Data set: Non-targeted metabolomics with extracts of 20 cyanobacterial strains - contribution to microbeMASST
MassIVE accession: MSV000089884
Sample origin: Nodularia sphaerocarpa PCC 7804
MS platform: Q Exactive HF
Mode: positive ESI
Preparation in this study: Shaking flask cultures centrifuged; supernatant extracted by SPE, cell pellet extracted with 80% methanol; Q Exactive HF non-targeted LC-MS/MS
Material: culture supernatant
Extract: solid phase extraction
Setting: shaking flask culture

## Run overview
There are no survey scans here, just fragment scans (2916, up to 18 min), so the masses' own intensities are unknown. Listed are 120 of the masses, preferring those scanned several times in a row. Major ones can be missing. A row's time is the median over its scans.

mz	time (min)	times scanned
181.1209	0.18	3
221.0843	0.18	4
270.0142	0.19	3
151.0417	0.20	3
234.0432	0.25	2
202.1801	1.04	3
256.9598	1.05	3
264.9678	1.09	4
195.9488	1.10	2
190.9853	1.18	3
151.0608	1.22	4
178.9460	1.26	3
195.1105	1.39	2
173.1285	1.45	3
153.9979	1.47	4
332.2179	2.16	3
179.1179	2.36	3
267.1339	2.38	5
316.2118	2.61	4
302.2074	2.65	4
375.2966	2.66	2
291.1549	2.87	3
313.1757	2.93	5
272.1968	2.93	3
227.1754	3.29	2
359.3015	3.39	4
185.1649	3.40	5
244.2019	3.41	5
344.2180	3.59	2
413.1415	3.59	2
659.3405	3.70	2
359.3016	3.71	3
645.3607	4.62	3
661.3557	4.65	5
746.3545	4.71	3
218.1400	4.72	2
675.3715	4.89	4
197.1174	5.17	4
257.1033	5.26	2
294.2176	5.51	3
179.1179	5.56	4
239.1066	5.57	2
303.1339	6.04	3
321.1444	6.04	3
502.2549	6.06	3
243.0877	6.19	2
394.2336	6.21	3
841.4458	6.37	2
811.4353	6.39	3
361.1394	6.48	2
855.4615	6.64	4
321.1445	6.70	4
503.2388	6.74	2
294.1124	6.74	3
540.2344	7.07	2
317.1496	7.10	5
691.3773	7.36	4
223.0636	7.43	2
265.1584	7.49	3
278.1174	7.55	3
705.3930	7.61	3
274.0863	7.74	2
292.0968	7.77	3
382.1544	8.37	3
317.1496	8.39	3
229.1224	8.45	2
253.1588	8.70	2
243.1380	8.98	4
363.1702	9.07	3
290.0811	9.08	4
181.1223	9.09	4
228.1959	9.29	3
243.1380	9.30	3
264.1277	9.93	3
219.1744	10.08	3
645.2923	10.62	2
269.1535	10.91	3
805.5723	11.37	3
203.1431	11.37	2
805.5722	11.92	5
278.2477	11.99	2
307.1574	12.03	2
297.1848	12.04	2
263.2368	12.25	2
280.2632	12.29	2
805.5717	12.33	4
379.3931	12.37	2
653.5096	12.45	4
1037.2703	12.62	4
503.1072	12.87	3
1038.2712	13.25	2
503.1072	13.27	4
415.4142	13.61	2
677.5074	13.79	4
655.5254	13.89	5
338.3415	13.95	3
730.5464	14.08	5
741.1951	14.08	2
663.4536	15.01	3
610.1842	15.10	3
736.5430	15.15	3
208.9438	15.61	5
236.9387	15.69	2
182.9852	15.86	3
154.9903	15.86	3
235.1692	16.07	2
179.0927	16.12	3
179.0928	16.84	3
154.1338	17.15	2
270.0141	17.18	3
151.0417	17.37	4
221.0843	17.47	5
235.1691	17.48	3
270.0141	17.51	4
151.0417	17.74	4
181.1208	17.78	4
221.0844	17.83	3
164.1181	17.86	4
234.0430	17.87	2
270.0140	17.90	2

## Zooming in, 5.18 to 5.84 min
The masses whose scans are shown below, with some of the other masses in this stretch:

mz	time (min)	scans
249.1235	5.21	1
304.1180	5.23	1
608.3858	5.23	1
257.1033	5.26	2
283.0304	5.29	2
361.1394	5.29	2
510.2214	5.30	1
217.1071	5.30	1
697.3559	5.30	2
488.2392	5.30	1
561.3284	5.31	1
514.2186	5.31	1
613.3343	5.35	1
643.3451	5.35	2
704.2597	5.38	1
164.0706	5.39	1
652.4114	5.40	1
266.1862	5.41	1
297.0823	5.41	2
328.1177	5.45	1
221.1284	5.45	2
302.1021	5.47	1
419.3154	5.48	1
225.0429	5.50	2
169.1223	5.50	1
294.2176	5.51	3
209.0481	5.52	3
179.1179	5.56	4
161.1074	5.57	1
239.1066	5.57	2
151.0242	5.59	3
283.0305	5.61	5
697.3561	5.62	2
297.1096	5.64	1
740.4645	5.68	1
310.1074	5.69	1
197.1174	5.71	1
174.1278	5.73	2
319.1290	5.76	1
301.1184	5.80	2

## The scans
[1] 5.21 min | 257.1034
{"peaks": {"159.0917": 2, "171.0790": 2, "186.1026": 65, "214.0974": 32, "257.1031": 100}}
[M+H]+ of C13H12N4O2, probably Lumiflavin, Cc1cc2nc3c(O)nc(=O)nc-3n(C)c2cc1C.
Structure candidates for C13H12N4O2 [M+H]+, most likely first: 0.82 Lumiflavin, Cc1cc2nc3c(O)nc(=O)nc-3n(C)c2cc1C | 0.18 none of these
Annotated peaks: m/z 186.1026 C11H12N3+ loss of C2HNO2 | m/z 214.0974 C12H12N3O+ loss of HNCO | m/z 257.1031 C13H13N4O2+ precursor

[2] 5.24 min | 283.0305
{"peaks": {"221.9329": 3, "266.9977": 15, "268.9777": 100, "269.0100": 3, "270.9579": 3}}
Likely inorganic or metal-containing ion.

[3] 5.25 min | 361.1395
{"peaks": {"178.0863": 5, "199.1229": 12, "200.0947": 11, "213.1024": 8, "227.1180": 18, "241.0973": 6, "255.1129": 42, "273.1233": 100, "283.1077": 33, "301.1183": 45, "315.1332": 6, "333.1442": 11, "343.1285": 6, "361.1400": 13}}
Likely formula C18H20N2O6 ([M+H]+, ion C18H21N2O6+).
Structure candidates for C18H20N2O6 [M+H]+, most likely first: 0.09 CC1=C(CCC(=O)O)C(=Cc2[nH]c(C=O)c(C)c2CCC(=O)O)NC1=O (in silico) | 0.03 Cc1c(-c2[nH]c(C=O)c(CCC(=O)O)c2C)[nH]c(C=O)c1CCC(=O)O (in silico) | 0.03 Cc1c(C=O)[nH]c(-c2[nH]c(C=O)c(C)c2CCC(=O)O)c1CCC(=O)O (in silico) | 0.85 none of these
Annotated peaks: m/z 178.0863 C10H12NO2+ | m/z 199.1229 C13H15N2+ | m/z 200.0947 C12H12N2O+• | m/z 213.1024 C13H13N2O+ | m/z 227.1180 C14H15N2O+ | m/z 241.0973 C14H13N2O2+ | m/z 255.1129 C15H15N2O2+ | m/z 273.1233 C15H17N2O3+ loss of C3H4O3 | m/z 283.1077 C16H15N2O3+ loss of C2H6O3 | m/z 301.1183 C16H17N2O4+ loss of C2H4O2 | m/z 333.1442 C17H21N2O5+ loss of CO | m/z 343.1285 C18H19N2O5+ loss of H2O | m/z 361.1400 C18H21N2O6+ precursor

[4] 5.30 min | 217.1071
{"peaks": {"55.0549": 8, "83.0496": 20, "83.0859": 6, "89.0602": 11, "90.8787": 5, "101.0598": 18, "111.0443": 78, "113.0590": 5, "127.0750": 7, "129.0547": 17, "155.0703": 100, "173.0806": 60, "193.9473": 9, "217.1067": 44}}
[M+H]+ of C10H16O5; best candidate, uncertain: Lactone G (AA-DEG), O=C1CCCCC(=O)OCCOCCO1.
Structure candidates for C10H16O5 [M+H]+, most likely first: 0.61 Lactone G (AA-DEG), O=C1CCCCC(=O)OCCOCCO1 | 0.39 none of these
Annotated peaks: m/z 55.0549 C4H7+ | m/z 83.0496 C5H7O+ | m/z 83.0859 C6H11+ | m/z 89.0602 C4H9O2+ | m/z 101.0598 C5H9O2+ | m/z 111.0443 C6H7O2+ | m/z 113.0590 C6H9O2+ | m/z 127.0750 C7H11O2+ loss of C3H6O3 | m/z 129.0547 C6H9O3+ loss of C4H8O2 | m/z 155.0703 C8H11O3+ loss of C2H6O2 | m/z 173.0806 C8H13O4+ loss of C2H4O | m/z 217.1067 C10H17O5+ precursor

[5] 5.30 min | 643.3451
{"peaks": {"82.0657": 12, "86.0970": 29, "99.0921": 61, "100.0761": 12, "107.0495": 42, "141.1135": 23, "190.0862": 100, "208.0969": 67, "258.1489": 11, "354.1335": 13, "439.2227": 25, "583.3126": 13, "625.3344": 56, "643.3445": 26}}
Likely formula C32H46N6O8 ([M+H]+, ion C32H47N6O8+).
Annotated peaks: m/z 82.0657 C5H8N+ | m/z 86.0970 C5H12N+ | m/z 99.0921 C5H11N2+ | m/z 100.0761 C5H10NO+ | m/z 107.0495 C7H7O+ | m/z 141.1135 C6H13N4+ | m/z 190.0862 C11H12NO2+ | m/z 208.0969 C11H14NO3+ | m/z 258.1489 C16H20NO2+ | m/z 354.1335 C20H20NO5+ | m/z 583.3126 C31H43N4O7+ loss of CH4N2O | m/z 625.3344 C32H45N6O7+ loss of H2O | m/z 643.3445 C32H47N6O8+ precursor

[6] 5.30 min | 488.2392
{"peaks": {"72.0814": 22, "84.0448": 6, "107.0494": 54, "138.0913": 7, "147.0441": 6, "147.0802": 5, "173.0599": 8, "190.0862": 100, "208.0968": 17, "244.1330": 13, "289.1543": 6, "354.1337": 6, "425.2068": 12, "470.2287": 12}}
Best ion formula, uncertain: C25H34N3O7+.
Annotated peaks: m/z 72.0814 C4H10N+ | m/z 84.0448 C4H6NO+ | m/z 107.0494 C7H7O+ | m/z 138.0913 C8H12NO+ | m/z 147.0441 C9H7O2+ | m/z 147.0802 C10H11O+ | m/z 173.0599 C11H9O2+ | m/z 190.0862 C11H12NO2+ | m/z 208.0968 C11H14NO3+ | m/z 244.1330 C15H18NO2+ | m/z 289.1543 C16H21N2O3+ | m/z 354.1337 C20H20NO5+ | m/z 425.2068 C24H29N2O5+ loss of CH5NO2 | m/z 470.2287 C25H32N3O6+ loss of H2O

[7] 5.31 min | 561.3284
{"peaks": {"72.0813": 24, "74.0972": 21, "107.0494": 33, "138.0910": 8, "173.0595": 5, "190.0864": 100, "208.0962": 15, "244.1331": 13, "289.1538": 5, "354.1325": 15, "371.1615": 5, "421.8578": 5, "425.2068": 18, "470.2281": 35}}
By mass alone: 107.0494 C7H7O+, 72.0813 C4H10N+. Formula: undetermined. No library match.

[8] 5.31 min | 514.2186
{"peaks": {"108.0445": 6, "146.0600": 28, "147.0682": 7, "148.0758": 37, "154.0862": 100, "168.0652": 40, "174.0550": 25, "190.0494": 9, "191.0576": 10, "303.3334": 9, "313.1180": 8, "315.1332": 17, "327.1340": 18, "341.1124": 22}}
By mass alone: 154.0862 C8H12NO2+, 146.0600 C9H8NO+, 108.0445 C6H6NO+. Formula: undetermined. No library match.

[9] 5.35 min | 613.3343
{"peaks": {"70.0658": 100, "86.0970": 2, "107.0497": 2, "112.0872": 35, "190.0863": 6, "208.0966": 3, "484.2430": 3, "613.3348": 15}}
By mass alone: 112.0872 C5H10N3+, 70.0658 C4H8N+. Candidate ion formulas, none certain: C31H45N6O7+ 0.08. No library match.

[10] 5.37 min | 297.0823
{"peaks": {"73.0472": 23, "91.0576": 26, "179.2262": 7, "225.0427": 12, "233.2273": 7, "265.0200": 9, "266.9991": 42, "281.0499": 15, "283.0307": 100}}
Likely iron adduct ion: FeC10H25O4S+.

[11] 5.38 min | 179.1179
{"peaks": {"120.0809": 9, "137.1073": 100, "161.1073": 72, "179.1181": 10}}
Composition C10H15N2O+; not identified further. Likely class: Benzene and substituted derivatives.
Annotated peaks: m/z 120.0809 C8H10N+ loss of C2H5NO | m/z 137.1073 C8H13N2+ loss of C2H2O | m/z 161.1073 C10H13N2+ loss of H2O | m/z 179.1181 C10H15N2O+ precursor

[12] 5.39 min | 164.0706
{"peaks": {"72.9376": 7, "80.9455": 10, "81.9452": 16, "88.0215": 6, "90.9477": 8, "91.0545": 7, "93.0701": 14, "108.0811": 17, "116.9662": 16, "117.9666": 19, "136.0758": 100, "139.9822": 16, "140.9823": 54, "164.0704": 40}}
Composition C9H10NO2+; not identified further.

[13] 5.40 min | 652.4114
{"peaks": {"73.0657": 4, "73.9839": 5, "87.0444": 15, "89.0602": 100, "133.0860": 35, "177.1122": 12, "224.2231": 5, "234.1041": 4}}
[M+NH4]+ of C28H58O15, probably HO-PEG14-OH, OCCOCCOCCOCCOCCOCCOCCOCCOCCOCCOCCOCCOCCOCCO.
Structure candidates for C28H58O15 [M+NH4]+, most likely first: 0.85 HO-PEG14-OH, OCCOCCOCCOCCOCCOCCOCCOCCOCCOCCOCCOCCOCCOCCO | 0.15 none of these
Annotated peaks: m/z 73.0657 C4H9O+ | m/z 87.0444 C4H7O2+ | m/z 89.0602 C4H9O2+ | m/z 133.0860 C6H13O3+ | m/z 177.1122 C8H17O4+

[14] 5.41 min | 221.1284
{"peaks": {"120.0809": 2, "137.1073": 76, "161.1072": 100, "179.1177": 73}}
Likely formula C12H16N2O2 ([M+H]+, ion C12H17N2O2+).
Annotated peaks: m/z 137.1073 C8H13N2+ loss of C4H4O2 | m/z 161.1072 C10H13N2+ loss of C2H4O2 | m/z 179.1177 C10H15N2O+ loss of C2H2O

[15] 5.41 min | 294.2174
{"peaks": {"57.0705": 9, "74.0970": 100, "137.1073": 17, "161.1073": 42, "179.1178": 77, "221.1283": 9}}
Candidate ion formulas, none certain: C16H28N3O2+ 0.81. If right, neutral C16H27N3O2, [M+H]+. Under C16H28N3O2+: assigned ions: 221.1283 C12H17N2O2+, 179.1178 C10H15N2O+, 161.1073 C10H13N2+, 137.1073 C8H13N2+, 74.0970 C4H12N+, 57.0705 C4H9+. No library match.

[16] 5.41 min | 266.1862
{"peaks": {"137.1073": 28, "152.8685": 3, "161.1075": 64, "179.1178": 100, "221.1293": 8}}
Candidate ion formulas, none certain: C14H24N3O2+ 0.70. If right, neutral C14H23N3O2, [M+H]+. Under C14H24N3O2+: fragments: 221.1293 C12H17N2O2+, 179.1178 C10H15N2O+, 161.1075 C10H13N2+, 137.1073 C8H13N2+. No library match.

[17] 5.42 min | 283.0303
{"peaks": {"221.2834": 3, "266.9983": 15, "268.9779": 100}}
Likely inorganic or metal-containing ion.

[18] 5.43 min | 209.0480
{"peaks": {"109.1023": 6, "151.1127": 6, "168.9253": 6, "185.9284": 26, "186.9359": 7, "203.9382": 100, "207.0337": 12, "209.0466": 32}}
Likely inorganic or metal-containing ion.

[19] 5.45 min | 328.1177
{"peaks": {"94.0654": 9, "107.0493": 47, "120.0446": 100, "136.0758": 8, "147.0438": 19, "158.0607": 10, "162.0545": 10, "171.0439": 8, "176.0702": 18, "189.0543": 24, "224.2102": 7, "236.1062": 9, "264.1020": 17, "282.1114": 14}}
Best ion formula, uncertain: C18H18NO5+.
Annotated peaks: m/z 94.0654 C6H8N+ | m/z 107.0493 C7H7O+ | m/z 120.0446 C7H6NO+ | m/z 136.0758 C8H10NO+ | m/z 147.0438 C9H7O2+ | m/z 158.0607 C10H8NO+ | m/z 162.0545 C9H8NO2+ | m/z 171.0439 C11H7O2+ | m/z 176.0702 C10H10NO2+ | m/z 189.0543 C11H9O3+ | m/z 264.1020 C17H14NO2+ loss of CH2O2 + H2O

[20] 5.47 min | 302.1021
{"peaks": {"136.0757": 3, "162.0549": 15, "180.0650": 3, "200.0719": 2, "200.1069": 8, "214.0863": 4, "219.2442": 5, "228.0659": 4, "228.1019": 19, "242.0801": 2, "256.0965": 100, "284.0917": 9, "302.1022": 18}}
Likely formula C16H15NO5 ([M+H]+, ion C16H16NO5+).
Annotated peaks: m/z 162.0549 C9H8NO2+ | m/z 200.1069 C13H14NO+ | m/z 214.0863 C13H12NO2+ loss of C3H4O3 | m/z 228.1019 C14H14NO2+ loss of C2H2O3 | m/z 256.0965 C15H14NO3+ loss of CH2O2 | m/z 284.0917 C16H14NO4+ loss of H2O | m/z 302.1022 C16H16NO5+ precursor

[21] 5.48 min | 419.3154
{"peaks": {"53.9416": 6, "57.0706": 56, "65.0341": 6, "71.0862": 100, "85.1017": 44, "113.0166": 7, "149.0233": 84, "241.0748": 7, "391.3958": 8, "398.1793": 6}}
By mass alone: 149.0233 C8H5O3+, 85.1017 C6H13+. Formula: undetermined. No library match.

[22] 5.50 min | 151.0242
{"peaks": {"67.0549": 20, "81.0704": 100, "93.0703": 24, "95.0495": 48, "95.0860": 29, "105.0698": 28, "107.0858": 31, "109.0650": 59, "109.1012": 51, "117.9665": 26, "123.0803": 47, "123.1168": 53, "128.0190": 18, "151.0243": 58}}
Formula: undetermined. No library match.

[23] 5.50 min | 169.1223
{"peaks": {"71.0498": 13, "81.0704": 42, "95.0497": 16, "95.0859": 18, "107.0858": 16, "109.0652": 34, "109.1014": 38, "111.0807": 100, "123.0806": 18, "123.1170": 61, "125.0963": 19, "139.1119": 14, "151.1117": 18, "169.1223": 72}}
Likely formula C10H16O2 ([M+H]+, ion C10H17O2+).
Annotated peaks: m/z 71.0498 C4H7O+ loss of C6H10O | m/z 81.0704 C6H9+ loss of C4H8O2 | m/z 95.0497 C6H7O+ loss of C4H10O | m/z 95.0859 C7H11+ loss of C3H6O2 | m/z 107.0858 C8H11+ loss of C2H6O2 | m/z 109.0652 C7H9O+ loss of C3H8O | m/z 109.1014 C8H13+ loss of C2H4O2 | m/z 111.0807 C7H11O+ loss of C3H6O | m/z 123.0806 C8H11O+ loss of C2H6O | m/z 123.1170 C9H15+ loss of CH2O2 | m/z 125.0963 C8H13O+ loss of C2H4O | m/z 139.1119 C9H15O+ loss of CH2O | m/z 151.1117 C10H15O+ loss of H2O | m/z 169.1223 C10H17O2+ precursor

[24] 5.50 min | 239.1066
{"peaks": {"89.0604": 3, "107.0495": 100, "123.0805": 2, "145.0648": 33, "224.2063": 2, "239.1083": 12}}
Composition C16H15O2+; not identified further.
Annotated peaks: m/z 107.0495 C7H7O+ | m/z 145.0648 C10H9O+ loss of C6H6O | m/z 239.1083 C16H15O2+ precursor

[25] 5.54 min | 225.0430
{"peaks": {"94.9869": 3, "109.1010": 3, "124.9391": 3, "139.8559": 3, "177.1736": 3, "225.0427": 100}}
Likely inorganic or metal-containing ion.

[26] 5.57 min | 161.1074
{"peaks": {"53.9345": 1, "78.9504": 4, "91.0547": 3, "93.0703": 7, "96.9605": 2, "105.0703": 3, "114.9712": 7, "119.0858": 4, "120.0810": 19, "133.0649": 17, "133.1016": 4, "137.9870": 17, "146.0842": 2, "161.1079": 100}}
Composition C10H13N2+; not identified further.

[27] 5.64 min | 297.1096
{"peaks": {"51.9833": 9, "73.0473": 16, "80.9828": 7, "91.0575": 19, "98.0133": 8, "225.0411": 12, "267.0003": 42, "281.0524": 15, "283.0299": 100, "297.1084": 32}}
Likely siloxane background ion.

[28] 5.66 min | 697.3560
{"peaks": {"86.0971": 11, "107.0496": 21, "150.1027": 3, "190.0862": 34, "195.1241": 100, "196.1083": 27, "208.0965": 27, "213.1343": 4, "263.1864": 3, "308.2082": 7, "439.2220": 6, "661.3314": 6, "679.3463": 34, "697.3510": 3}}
Precursor loses H2O to 679.3463. By mass alone: 107.0496 C7H7O+, 86.0971 C5H12N+. Formula: undetermined. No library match.

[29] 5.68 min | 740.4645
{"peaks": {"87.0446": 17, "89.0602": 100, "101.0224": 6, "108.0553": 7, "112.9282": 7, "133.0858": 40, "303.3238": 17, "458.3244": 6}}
[M+NH4]+ of C32H66O17, probably HO-PEG16-OH, OCCOCCOCCOCCOCCOCCOCCOCCOCCOCCOCCOCCOCCOCCOCCOCCO. Likely class: Organooxygen compounds.
Structure candidates for C32H66O17 [M+NH4]+, most likely first: 0.81 HO-PEG16-OH, OCCOCCOCCOCCOCCOCCOCCOCCOCCOCCOCCOCCOCCOCCOCCOCCO | 0.19 none of these
Annotated peaks: m/z 87.0446 C4H7O2+ | m/z 89.0602 C4H9O2+ | m/z 133.0858 C6H13O3+

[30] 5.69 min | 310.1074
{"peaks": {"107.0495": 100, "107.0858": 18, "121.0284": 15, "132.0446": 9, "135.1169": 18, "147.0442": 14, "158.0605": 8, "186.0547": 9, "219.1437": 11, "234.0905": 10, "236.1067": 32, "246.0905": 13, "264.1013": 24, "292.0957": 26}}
Likely formula C18H15NO4 ([M+H]+, ion C18H16NO4+).
Annotated peaks: m/z 107.0495 C7H7O+ | m/z 107.0858 C8H11+ | m/z 121.0284 C7H5O2+ | m/z 132.0446 C8H6NO+ | m/z 147.0442 C9H7O2+ | m/z 158.0605 C10H8NO+ | m/z 186.0547 C11H8NO2+ | m/z 236.1067 C16H14NO+ loss of C2H2O3

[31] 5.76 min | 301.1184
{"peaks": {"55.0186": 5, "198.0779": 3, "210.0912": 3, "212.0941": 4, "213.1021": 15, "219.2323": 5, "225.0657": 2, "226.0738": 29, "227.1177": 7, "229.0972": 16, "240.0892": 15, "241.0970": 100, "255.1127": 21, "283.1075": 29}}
Likely formula C16H16N2O4 ([M+H]+, ion C16H17N2O4+).
Structure candidates for C16H16N2O4 [M+H]+, most likely first: 0.14 C=CC1=C(C)C(=CC2=NC(=O)C(CCC(=O)O)=C2C)NC1=O | 0.86 none of these
Annotated peaks: m/z 55.0186 C3H3O+ | m/z 213.1021 C13H13N2O+ loss of C3H4O3 | m/z 226.0738 C13H10N2O2+• | m/z 227.1177 C14H15N2O+ loss of C2H2O3 | m/z 229.0972 C13H13N2O2+ loss of C3H4O2 | m/z 240.0892 C14H12N2O2+• | m/z 241.0970 C14H13N2O2+ loss of C2H4O2 | m/z 255.1127 C15H15N2O2+ loss of CH2O2 | m/z 283.1075 C16H15N2O3+ loss of H2O

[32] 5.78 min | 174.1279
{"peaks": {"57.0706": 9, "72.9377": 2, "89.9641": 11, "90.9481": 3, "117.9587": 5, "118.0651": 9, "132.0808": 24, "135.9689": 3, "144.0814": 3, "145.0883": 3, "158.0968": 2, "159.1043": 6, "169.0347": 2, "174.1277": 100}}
[M+H]+ of C12H15N; best candidate, uncertain: 2,2,4-Trimethyl-1,2-dihydroquinoline, CC1=CC(C)(C)Nc2ccccc21.
Structure candidates for C12H15N [M+H]+, most likely first: 0.59 2,2,4-Trimethyl-1,2-dihydroquinoline, CC1=CC(C)(C)Nc2ccccc21 | 0.06 3-tert-butyl-1H-indole, CC(C)(C)c1c[nH]c2ccccc12 | 0.04 2-tert-butyl-3H-indole, CC(C)(C)C1=Nc2ccccc2C1 | 0.31 none of these
Annotated peaks: m/z 57.0706 C4H9+ | m/z 118.0651 C8H8N+ loss of C4H8 | m/z 132.0808 C9H10N+ loss of C3H6 | m/z 144.0814 C10H10N+ loss of C2H6 | m/z 145.0883 C10H11N+• | m/z 158.0968 C11H12N+ loss of CH4 | m/z 159.1043 C11H13N+• | m/z 174.1277 C12H16N+ precursor

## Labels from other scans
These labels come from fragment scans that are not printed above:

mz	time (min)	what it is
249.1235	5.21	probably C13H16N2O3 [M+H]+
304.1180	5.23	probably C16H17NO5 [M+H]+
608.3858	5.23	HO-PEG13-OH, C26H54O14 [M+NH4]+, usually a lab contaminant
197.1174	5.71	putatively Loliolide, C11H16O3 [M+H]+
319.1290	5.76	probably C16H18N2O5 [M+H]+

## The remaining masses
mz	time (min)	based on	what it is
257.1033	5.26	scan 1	likely Lumiflavin, C13H12N4O2 [M+H]+
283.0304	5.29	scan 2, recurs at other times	probably an inorganic or metal-containing ion (perhaps background, or a peak's tail)
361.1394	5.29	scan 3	probably C18H20N2O6 [M+H]+
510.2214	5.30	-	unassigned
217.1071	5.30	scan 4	tentatively Lactone G (AA-DEG), C10H16O5 [M+H]+, usually a lab contaminant
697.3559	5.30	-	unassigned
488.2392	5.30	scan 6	tentatively C25H34N3O7+
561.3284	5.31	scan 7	unassigned
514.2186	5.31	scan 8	unassigned
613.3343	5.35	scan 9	unassigned
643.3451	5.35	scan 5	probably C32H46N6O8 [M+H]+
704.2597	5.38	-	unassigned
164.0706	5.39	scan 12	probably C9H10NO2+
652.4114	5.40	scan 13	likely HO-PEG14-OH, C28H58O15 [M+NH4]+, usually a lab contaminant
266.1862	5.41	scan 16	unassigned
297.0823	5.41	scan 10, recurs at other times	probably an iron adduct ion (perhaps background, or a peak's tail)
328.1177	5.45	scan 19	tentatively C18H18NO5+
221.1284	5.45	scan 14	probably C12H16N2O2 [M+H]+
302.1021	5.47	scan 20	probably C16H15NO5 [M+H]+
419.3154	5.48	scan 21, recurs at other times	unassigned (perhaps background, or a peak's tail)
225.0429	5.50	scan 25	probably an inorganic or metal-containing ion
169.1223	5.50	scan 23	probably C10H16O2 [M+H]+
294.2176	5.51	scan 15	unassigned
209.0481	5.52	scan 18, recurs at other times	probably an inorganic or metal-containing ion (perhaps background, or a peak's tail)
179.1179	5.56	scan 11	C10H15N2O+
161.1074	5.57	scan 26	probably C10H13N2+
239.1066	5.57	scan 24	C16H15O2+
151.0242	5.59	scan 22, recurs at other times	unassigned (perhaps background, or a peak's tail)
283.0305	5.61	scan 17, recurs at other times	probably an inorganic or metal-containing ion (perhaps background, or a peak's tail)
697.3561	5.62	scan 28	unassigned
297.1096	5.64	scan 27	probably a siloxane background ion
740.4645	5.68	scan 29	likely HO-PEG16-OH, C32H66O17 [M+NH4]+, usually a lab contaminant
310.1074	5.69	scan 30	probably C18H15NO4 [M+H]+
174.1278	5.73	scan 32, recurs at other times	tentatively 2,2,4-Trimethyl-1,2-dihydroquinoline, C12H15N [M+H]+, usually a lab contaminant (perhaps background, or a peak's tail)
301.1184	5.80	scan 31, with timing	probably [M+H-H2O]+ of the molecule that gives 319.1290 (C16H18N2O5)

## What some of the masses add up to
- At 5.76 min, 2 masses probably come from one molecule, C16H18N2O5: 319.1290 [M+H]+ and 301.1184 [M+H-H2O]+.